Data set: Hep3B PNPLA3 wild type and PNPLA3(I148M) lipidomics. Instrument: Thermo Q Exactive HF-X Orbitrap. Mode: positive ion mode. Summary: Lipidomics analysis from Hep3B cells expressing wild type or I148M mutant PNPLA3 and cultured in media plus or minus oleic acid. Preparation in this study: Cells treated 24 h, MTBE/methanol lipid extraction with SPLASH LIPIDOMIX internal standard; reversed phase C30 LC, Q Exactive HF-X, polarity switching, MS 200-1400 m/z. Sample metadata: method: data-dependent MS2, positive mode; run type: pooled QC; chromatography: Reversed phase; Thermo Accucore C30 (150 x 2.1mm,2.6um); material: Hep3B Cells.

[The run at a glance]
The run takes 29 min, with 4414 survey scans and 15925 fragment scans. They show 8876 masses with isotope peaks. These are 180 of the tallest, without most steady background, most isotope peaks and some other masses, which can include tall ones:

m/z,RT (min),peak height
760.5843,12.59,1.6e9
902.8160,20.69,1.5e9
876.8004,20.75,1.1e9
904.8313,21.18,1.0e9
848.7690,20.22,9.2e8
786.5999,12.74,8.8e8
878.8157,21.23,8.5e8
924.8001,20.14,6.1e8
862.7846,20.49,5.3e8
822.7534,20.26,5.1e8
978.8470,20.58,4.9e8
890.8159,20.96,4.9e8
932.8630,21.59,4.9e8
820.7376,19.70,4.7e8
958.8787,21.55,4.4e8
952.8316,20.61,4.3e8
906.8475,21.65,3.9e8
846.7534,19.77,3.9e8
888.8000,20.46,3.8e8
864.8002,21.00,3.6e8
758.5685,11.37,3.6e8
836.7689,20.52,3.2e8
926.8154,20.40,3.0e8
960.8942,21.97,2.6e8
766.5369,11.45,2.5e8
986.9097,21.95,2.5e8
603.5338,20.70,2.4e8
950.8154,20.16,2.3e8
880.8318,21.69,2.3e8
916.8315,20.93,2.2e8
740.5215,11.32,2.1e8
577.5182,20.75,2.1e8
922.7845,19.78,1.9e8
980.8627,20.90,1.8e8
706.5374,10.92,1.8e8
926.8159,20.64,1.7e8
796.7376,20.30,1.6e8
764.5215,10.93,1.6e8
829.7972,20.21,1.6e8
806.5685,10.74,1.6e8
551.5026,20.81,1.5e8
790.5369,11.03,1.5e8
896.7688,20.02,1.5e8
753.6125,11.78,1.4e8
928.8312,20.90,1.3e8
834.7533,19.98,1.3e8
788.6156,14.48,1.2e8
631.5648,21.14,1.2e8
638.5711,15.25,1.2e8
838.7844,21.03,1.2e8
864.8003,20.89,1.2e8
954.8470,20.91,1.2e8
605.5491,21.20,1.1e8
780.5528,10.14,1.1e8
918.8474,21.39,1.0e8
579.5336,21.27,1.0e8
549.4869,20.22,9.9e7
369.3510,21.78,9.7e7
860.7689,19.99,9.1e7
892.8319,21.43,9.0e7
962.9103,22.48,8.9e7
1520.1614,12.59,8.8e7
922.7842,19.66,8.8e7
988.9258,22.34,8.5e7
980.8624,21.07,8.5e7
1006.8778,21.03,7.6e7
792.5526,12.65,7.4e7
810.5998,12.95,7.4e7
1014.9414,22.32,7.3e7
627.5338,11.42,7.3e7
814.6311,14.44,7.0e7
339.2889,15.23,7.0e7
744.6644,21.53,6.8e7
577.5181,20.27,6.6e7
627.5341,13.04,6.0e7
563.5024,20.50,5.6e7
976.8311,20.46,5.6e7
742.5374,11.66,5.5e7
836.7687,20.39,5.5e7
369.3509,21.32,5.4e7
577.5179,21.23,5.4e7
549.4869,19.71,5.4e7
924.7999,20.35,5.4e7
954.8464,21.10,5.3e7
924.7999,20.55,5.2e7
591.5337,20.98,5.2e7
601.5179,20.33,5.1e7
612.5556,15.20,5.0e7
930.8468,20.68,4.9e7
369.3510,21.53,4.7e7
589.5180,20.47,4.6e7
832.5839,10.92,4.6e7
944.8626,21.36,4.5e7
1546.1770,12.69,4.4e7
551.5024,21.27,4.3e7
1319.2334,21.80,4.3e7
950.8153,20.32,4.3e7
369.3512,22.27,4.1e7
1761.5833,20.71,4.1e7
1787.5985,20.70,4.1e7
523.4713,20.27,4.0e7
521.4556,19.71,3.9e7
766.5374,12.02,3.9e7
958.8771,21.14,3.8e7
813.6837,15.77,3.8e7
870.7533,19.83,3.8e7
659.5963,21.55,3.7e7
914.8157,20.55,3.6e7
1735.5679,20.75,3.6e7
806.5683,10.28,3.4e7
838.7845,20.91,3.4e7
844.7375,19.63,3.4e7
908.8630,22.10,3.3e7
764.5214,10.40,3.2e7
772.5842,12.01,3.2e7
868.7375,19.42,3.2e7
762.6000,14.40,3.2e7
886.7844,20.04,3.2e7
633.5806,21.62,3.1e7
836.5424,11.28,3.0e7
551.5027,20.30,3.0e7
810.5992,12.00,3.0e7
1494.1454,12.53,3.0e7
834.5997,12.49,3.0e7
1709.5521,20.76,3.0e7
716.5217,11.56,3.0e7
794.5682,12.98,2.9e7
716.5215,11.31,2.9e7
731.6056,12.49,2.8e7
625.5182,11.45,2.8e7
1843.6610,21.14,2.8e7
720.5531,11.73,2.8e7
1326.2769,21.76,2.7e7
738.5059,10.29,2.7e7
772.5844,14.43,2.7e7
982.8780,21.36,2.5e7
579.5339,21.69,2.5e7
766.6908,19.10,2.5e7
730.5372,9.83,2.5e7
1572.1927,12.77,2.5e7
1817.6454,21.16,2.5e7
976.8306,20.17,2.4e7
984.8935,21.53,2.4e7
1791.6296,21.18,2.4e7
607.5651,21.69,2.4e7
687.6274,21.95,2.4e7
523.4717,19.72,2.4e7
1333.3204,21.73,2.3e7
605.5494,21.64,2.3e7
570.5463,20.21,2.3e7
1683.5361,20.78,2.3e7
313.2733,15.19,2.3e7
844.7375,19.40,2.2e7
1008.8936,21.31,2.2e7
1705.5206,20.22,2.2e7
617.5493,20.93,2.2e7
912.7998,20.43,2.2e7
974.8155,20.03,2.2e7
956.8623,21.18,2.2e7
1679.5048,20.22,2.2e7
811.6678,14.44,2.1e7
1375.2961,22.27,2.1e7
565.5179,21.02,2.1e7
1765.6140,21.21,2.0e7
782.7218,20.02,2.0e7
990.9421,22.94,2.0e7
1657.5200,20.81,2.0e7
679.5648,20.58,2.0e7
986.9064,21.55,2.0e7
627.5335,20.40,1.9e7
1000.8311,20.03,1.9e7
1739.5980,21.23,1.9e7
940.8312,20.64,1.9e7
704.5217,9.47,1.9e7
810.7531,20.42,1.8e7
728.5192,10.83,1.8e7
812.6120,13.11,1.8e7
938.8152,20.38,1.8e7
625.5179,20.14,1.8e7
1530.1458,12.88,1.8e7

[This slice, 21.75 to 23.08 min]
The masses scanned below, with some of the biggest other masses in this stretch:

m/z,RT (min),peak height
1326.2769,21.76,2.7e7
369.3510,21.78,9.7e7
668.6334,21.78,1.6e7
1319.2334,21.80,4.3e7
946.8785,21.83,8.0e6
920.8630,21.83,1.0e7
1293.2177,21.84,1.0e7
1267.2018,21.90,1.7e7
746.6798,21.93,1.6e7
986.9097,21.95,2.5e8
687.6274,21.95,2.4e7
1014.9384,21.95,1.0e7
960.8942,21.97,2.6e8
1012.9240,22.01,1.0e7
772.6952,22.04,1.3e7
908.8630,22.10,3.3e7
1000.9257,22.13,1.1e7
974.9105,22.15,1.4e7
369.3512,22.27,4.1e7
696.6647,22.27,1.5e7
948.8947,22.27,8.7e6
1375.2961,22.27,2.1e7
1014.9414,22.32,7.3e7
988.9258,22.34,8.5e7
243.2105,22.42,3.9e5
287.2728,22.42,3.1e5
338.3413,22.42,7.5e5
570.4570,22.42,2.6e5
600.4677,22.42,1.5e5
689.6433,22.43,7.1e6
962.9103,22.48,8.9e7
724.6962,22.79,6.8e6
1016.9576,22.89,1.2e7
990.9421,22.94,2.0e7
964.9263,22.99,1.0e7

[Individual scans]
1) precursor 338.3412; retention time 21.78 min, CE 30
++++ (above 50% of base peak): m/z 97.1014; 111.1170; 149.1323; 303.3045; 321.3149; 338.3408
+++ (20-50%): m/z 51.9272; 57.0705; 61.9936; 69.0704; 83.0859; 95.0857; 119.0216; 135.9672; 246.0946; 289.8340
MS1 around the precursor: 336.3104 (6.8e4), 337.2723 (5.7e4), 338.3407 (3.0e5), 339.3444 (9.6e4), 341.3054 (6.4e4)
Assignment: Ion formula C22H44NO+; adduct and structure open. Estimated probability 0.99.
Fragment ions:
m/z 57.0705 C4H9+
m/z 69.0704 C5H9+
m/z 83.0859 C6H11+
m/z 95.0857 C7H11+
m/z 97.1014 C7H13+
m/z 111.1170 C8H15+
m/z 149.1323 C11H17+
m/z 303.3045 C22H39+
m/z 338.3408 C22H44NO+ precursor

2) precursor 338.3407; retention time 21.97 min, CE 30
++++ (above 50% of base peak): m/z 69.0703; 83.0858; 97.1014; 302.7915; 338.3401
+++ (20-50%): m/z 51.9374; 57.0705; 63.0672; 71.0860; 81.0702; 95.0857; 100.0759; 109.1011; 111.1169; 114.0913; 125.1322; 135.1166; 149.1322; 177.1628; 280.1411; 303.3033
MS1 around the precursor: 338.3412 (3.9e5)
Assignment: No formula scored well. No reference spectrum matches.

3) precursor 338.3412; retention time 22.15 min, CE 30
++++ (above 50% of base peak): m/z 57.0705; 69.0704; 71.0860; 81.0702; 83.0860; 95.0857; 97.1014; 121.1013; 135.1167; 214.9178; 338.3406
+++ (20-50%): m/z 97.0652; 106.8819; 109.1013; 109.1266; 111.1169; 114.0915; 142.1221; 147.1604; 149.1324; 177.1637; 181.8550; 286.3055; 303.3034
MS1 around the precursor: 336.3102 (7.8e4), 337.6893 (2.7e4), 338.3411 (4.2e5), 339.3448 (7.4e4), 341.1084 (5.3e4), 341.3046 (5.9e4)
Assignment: Ion formula C22H44NO+; adduct and structure open. Estimated probability 1.00. Class: Fatty Acyls.
Fragment ions:
m/z 57.0705 C4H9+
m/z 69.0704 C5H9+
m/z 71.0860 C5H11+
m/z 81.0702 C6H9+
m/z 83.0860 C6H11+
m/z 95.0857 C7H11+
m/z 97.0652 C6H9O+
m/z 97.1014 C7H13+
m/z 109.1013 C8H13+
m/z 111.1169 C8H15+
m/z 114.0915 C6H12NO+
m/z 121.1013 C9H13+
m/z 135.1167 C10H15+
m/z 142.1221 C8H16NO+
m/z 149.1324 C11H17+
m/z 177.1637 C13H21+
m/z 338.3406 C22H44NO+ precursor

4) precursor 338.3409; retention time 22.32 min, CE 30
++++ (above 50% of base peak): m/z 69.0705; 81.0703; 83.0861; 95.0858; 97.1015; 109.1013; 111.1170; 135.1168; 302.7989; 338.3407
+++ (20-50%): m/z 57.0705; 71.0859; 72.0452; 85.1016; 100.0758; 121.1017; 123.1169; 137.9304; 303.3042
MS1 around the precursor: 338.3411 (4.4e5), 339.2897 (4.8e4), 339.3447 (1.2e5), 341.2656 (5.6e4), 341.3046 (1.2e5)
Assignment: Ion formula C22H44NO+; adduct and structure open. Estimated probability 1.00. Class: Fatty Acyls.
Fragment ions:
m/z 57.0705 C4H9+
m/z 69.0705 C5H9+
m/z 71.0859 C5H11+
m/z 72.0452 C3H6NO+
m/z 81.0703 C6H9+
m/z 83.0861 C6H11+
m/z 85.1016 C6H13+
m/z 95.0858 C7H11+
m/z 97.1015 C7H13+
m/z 100.0758 C5H10NO+
m/z 109.1013 C8H13+
m/z 111.1170 C8H15+
m/z 121.1017 C9H13+
m/z 123.1169 C9H15+
m/z 135.1168 C10H15+
m/z 338.3407 C22H44NO+ precursor

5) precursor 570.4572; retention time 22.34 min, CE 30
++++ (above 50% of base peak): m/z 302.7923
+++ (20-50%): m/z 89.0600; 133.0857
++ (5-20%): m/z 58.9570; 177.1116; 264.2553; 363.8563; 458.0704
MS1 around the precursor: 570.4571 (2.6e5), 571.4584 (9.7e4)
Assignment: Ion formula probably C29H64NO9+. This spectrum alone may not be enough to confirm it. Some main peaks are unassigned, so the spectrum may be mixed.

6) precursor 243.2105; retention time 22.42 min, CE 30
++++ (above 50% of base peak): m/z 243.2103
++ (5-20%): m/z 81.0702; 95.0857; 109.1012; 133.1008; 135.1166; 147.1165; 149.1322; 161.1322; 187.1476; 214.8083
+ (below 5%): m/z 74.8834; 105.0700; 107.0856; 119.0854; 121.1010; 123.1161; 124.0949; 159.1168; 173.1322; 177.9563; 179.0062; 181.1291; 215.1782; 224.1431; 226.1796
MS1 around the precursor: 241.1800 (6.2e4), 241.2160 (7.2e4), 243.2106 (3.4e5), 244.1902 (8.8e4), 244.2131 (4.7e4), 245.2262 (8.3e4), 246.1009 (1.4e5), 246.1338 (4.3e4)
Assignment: Ion formula C18H27+; adduct and structure open. Estimated probability 1.00.
Fragment ions:
m/z 81.0702 C6H9+
m/z 95.0857 C7H11+
m/z 105.0700 C8H9+
m/z 107.0856 C8H11+
m/z 109.1012 C8H13+
m/z 119.0854 C9H11+
m/z 121.1010 C9H13+
m/z 123.1161 C9H15+
m/z 133.1008 C10H13+
m/z 135.1166 C10H15+
m/z 147.1165 C11H15+
m/z 149.1322 C11H17+
m/z 159.1168 C12H15+
m/z 161.1322 C12H17+
m/z 173.1322 C13H17+
m/z 187.1476 C14H19+
m/z 243.2103 C18H27+ precursor

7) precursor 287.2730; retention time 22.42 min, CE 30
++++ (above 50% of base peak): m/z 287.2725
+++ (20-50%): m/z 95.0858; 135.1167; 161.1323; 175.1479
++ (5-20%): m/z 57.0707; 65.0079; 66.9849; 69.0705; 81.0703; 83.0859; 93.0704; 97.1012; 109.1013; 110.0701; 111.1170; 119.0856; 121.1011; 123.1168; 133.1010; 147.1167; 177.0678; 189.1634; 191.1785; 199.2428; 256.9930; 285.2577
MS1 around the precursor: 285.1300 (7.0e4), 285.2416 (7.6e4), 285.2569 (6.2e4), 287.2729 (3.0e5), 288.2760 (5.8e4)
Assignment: Ion formula C21H35+; adduct and structure open. Estimated probability 0.99.
Fragment ions:
m/z 57.0707 C4H9+
m/z 69.0705 C5H9+
m/z 81.0703 C6H9+
m/z 83.0859 C6H11+
m/z 93.0704 C7H9+
m/z 95.0858 C7H11+
m/z 97.1012 C7H13+
m/z 109.1013 C8H13+
m/z 111.1170 C8H15+
m/z 119.0856 C9H11+
m/z 121.1011 C9H13+
m/z 123.1168 C9H15+
m/z 133.1010 C10H13+
m/z 135.1167 C10H15+
m/z 147.1167 C11H15+
m/z 161.1323 C12H17+
m/z 175.1479 C13H19+
m/z 189.1634 C14H21+
m/z 199.2428 C14H31+
m/z 287.2725 C21H35+ precursor

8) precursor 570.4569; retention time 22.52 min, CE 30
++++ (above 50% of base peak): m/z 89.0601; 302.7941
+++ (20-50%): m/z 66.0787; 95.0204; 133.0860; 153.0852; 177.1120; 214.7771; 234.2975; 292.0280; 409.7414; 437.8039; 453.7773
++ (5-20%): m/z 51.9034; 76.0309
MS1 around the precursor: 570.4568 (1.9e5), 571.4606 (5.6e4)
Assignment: Ion formula probably C29H64NO9+. This spectrum alone may not be enough to confirm it. Some main peaks are unassigned, so the spectrum may be mixed.

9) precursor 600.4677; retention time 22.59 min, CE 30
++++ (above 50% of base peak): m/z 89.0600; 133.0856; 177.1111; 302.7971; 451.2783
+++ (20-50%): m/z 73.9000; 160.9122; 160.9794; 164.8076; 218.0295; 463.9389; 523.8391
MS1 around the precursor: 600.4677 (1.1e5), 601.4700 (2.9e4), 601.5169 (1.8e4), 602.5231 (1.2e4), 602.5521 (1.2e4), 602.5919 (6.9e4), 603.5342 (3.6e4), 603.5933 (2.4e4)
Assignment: [M+NH4]+ of C30H62O10: Polidocanol, CCCCCCCCCCCCOCCOCCOCCOCCOCCOCCOCCOCCOCCO, or an isomer much like it. Some main peaks are unassigned, so the spectrum may be mixed.

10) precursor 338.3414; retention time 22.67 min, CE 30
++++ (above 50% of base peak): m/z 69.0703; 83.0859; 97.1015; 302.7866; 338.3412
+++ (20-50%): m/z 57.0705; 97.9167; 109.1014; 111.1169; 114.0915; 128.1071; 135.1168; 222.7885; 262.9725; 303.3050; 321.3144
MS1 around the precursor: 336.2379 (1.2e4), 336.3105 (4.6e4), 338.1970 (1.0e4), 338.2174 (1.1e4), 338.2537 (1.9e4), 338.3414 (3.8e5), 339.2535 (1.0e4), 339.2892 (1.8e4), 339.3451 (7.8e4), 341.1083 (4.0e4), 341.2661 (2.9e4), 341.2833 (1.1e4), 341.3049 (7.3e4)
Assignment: Ion formula C22H44NO+; adduct and structure open. Estimated probability 0.98. Class: Fatty Acyls.
Fragment ions:
m/z 57.0705 C4H9+
m/z 69.0703 C5H9+
m/z 83.0859 C6H11+
m/z 97.1015 C7H13+
m/z 109.1014 C8H13+
m/z 111.1169 C8H15+
m/z 114.0915 C6H12NO+
m/z 128.1071 C7H14NO+
m/z 135.1168 C10H15+
m/z 303.3050 C22H39+
m/z 338.3412 C22H44NO+ precursor

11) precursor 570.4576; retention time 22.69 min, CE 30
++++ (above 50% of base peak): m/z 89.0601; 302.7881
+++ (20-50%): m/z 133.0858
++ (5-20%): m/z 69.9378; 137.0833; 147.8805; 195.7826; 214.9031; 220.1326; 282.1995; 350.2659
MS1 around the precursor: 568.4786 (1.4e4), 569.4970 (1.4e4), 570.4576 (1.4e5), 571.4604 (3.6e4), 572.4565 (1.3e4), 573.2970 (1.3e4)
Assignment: No formula scored well. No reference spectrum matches.

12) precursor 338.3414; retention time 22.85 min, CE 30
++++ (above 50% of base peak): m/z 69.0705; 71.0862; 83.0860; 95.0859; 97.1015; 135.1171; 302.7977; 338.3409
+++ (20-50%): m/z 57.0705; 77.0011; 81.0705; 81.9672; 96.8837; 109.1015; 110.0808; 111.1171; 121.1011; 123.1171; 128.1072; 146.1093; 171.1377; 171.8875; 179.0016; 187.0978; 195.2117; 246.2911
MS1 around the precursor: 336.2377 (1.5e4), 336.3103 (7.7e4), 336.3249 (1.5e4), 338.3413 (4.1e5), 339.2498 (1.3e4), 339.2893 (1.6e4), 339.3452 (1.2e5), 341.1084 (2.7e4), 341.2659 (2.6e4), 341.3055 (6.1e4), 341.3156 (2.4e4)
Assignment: Ion C22H44NO+, likely [M+H]+ of C22H43NO; structure open. Estimated probability 0.84.
Fragment ions:
m/z 57.0705 C4H9+
m/z 69.0705 C5H9+
m/z 71.0862 C5H11+
m/z 81.0705 C6H9+
m/z 83.0860 C6H11+
m/z 95.0859 C7H11+
m/z 97.1015 C7H13+
m/z 109.1015 C8H13+
m/z 111.1171 C8H15+
m/z 121.1011 C9H13+
m/z 123.1171 C9H15+
m/z 128.1072 C7H14NO+
m/z 135.1171 C10H15+
m/z 195.2117 C14H27+
m/z 338.3409 C22H44NO+ precursor

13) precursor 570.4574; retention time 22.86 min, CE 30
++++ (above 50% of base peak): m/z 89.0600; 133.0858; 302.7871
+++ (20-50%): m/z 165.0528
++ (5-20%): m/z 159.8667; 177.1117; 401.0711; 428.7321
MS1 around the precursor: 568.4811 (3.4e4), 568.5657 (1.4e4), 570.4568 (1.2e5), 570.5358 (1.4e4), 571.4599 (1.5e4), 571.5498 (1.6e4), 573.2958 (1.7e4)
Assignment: Ion formula probably C29H64NO9+. This spectrum alone may not be enough to confirm it. Estimated probability 0.67.
Fragment ions:
m/z 89.0600 C4H9O2+
m/z 133.0858 C6H13O3+
m/z 177.1117 C8H17O4+

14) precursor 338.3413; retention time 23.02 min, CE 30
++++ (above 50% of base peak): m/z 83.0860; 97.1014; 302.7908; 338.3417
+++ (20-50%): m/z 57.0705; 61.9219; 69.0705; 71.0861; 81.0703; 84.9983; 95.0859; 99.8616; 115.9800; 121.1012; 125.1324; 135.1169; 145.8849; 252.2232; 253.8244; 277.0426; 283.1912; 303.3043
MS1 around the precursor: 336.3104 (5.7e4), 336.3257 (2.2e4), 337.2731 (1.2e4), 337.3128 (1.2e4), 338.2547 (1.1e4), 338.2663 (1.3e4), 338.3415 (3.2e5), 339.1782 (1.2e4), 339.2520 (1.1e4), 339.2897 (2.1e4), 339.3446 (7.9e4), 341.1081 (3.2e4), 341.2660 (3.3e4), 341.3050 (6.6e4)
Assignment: Ion formula C22H44NO+; adduct and structure open. Estimated probability 0.91.
Fragment ions:
m/z 57.0705 C4H9+
m/z 69.0705 C5H9+
m/z 71.0861 C5H11+
m/z 81.0703 C6H9+
m/z 83.0860 C6H11+
m/z 95.0859 C7H11+
m/z 97.1014 C7H13+
m/z 121.1012 C9H13+
m/z 125.1324 C9H17+
m/z 135.1169 C10H15+
m/z 338.3417 C22H44NO+ precursor

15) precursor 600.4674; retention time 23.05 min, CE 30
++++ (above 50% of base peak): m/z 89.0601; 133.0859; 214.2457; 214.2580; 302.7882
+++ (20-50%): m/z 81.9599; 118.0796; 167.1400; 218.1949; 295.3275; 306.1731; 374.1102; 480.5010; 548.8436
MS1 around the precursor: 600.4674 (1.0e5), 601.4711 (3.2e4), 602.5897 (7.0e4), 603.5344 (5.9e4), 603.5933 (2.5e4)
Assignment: Ion formula C30H66NO10+; adduct and structure open. Some main peaks are unassigned, so the spectrum may be mixed.

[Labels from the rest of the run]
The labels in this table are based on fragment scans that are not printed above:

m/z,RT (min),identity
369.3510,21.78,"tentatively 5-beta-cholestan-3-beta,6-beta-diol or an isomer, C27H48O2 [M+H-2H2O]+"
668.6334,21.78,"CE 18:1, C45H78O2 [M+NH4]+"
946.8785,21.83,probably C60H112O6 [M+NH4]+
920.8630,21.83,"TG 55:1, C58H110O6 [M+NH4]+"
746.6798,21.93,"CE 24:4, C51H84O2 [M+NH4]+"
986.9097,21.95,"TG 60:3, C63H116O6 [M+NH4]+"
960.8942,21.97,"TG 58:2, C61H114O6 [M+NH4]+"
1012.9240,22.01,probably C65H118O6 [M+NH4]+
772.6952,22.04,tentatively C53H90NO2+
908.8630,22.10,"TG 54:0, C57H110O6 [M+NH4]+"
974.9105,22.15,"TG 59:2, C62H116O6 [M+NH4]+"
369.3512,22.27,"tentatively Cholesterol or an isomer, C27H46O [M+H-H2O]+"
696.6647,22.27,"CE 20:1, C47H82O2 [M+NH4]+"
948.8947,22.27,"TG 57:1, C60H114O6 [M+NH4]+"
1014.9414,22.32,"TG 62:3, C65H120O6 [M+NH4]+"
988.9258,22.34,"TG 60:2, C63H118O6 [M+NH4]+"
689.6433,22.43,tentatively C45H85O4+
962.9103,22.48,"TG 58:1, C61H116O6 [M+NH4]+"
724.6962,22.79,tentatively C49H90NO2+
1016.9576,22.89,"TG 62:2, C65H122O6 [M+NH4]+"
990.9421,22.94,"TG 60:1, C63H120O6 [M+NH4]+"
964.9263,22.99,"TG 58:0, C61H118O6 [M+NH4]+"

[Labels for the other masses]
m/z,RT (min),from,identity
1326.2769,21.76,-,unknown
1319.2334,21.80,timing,probably [2M+NH4]+ of the molecule that gives 668.6334 (CE 18:1)
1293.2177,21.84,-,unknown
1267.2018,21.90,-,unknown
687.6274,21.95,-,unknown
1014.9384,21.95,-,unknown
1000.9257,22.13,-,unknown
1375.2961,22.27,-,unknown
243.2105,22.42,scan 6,C18H27+
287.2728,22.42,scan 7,C21H35+
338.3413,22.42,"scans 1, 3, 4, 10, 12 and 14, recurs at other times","probably C22H43NO [M+H]+ (perhaps background, or a peak's tail)"
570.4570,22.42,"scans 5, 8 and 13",tentatively C29H64NO9+ (the spectrum may be mixed)
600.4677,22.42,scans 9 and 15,"likely Polidocanol or an isomer, C30H62O10 [M+NH4]+ (the spectrum may be mixed), usually a lab contaminant"

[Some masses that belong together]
- At 21.78 min, 2 masses probably come from one molecule, CE 18:1 (C45H78O2): 668.6334 [M+NH4]+ and 1319.2334 [2M+NH4]+.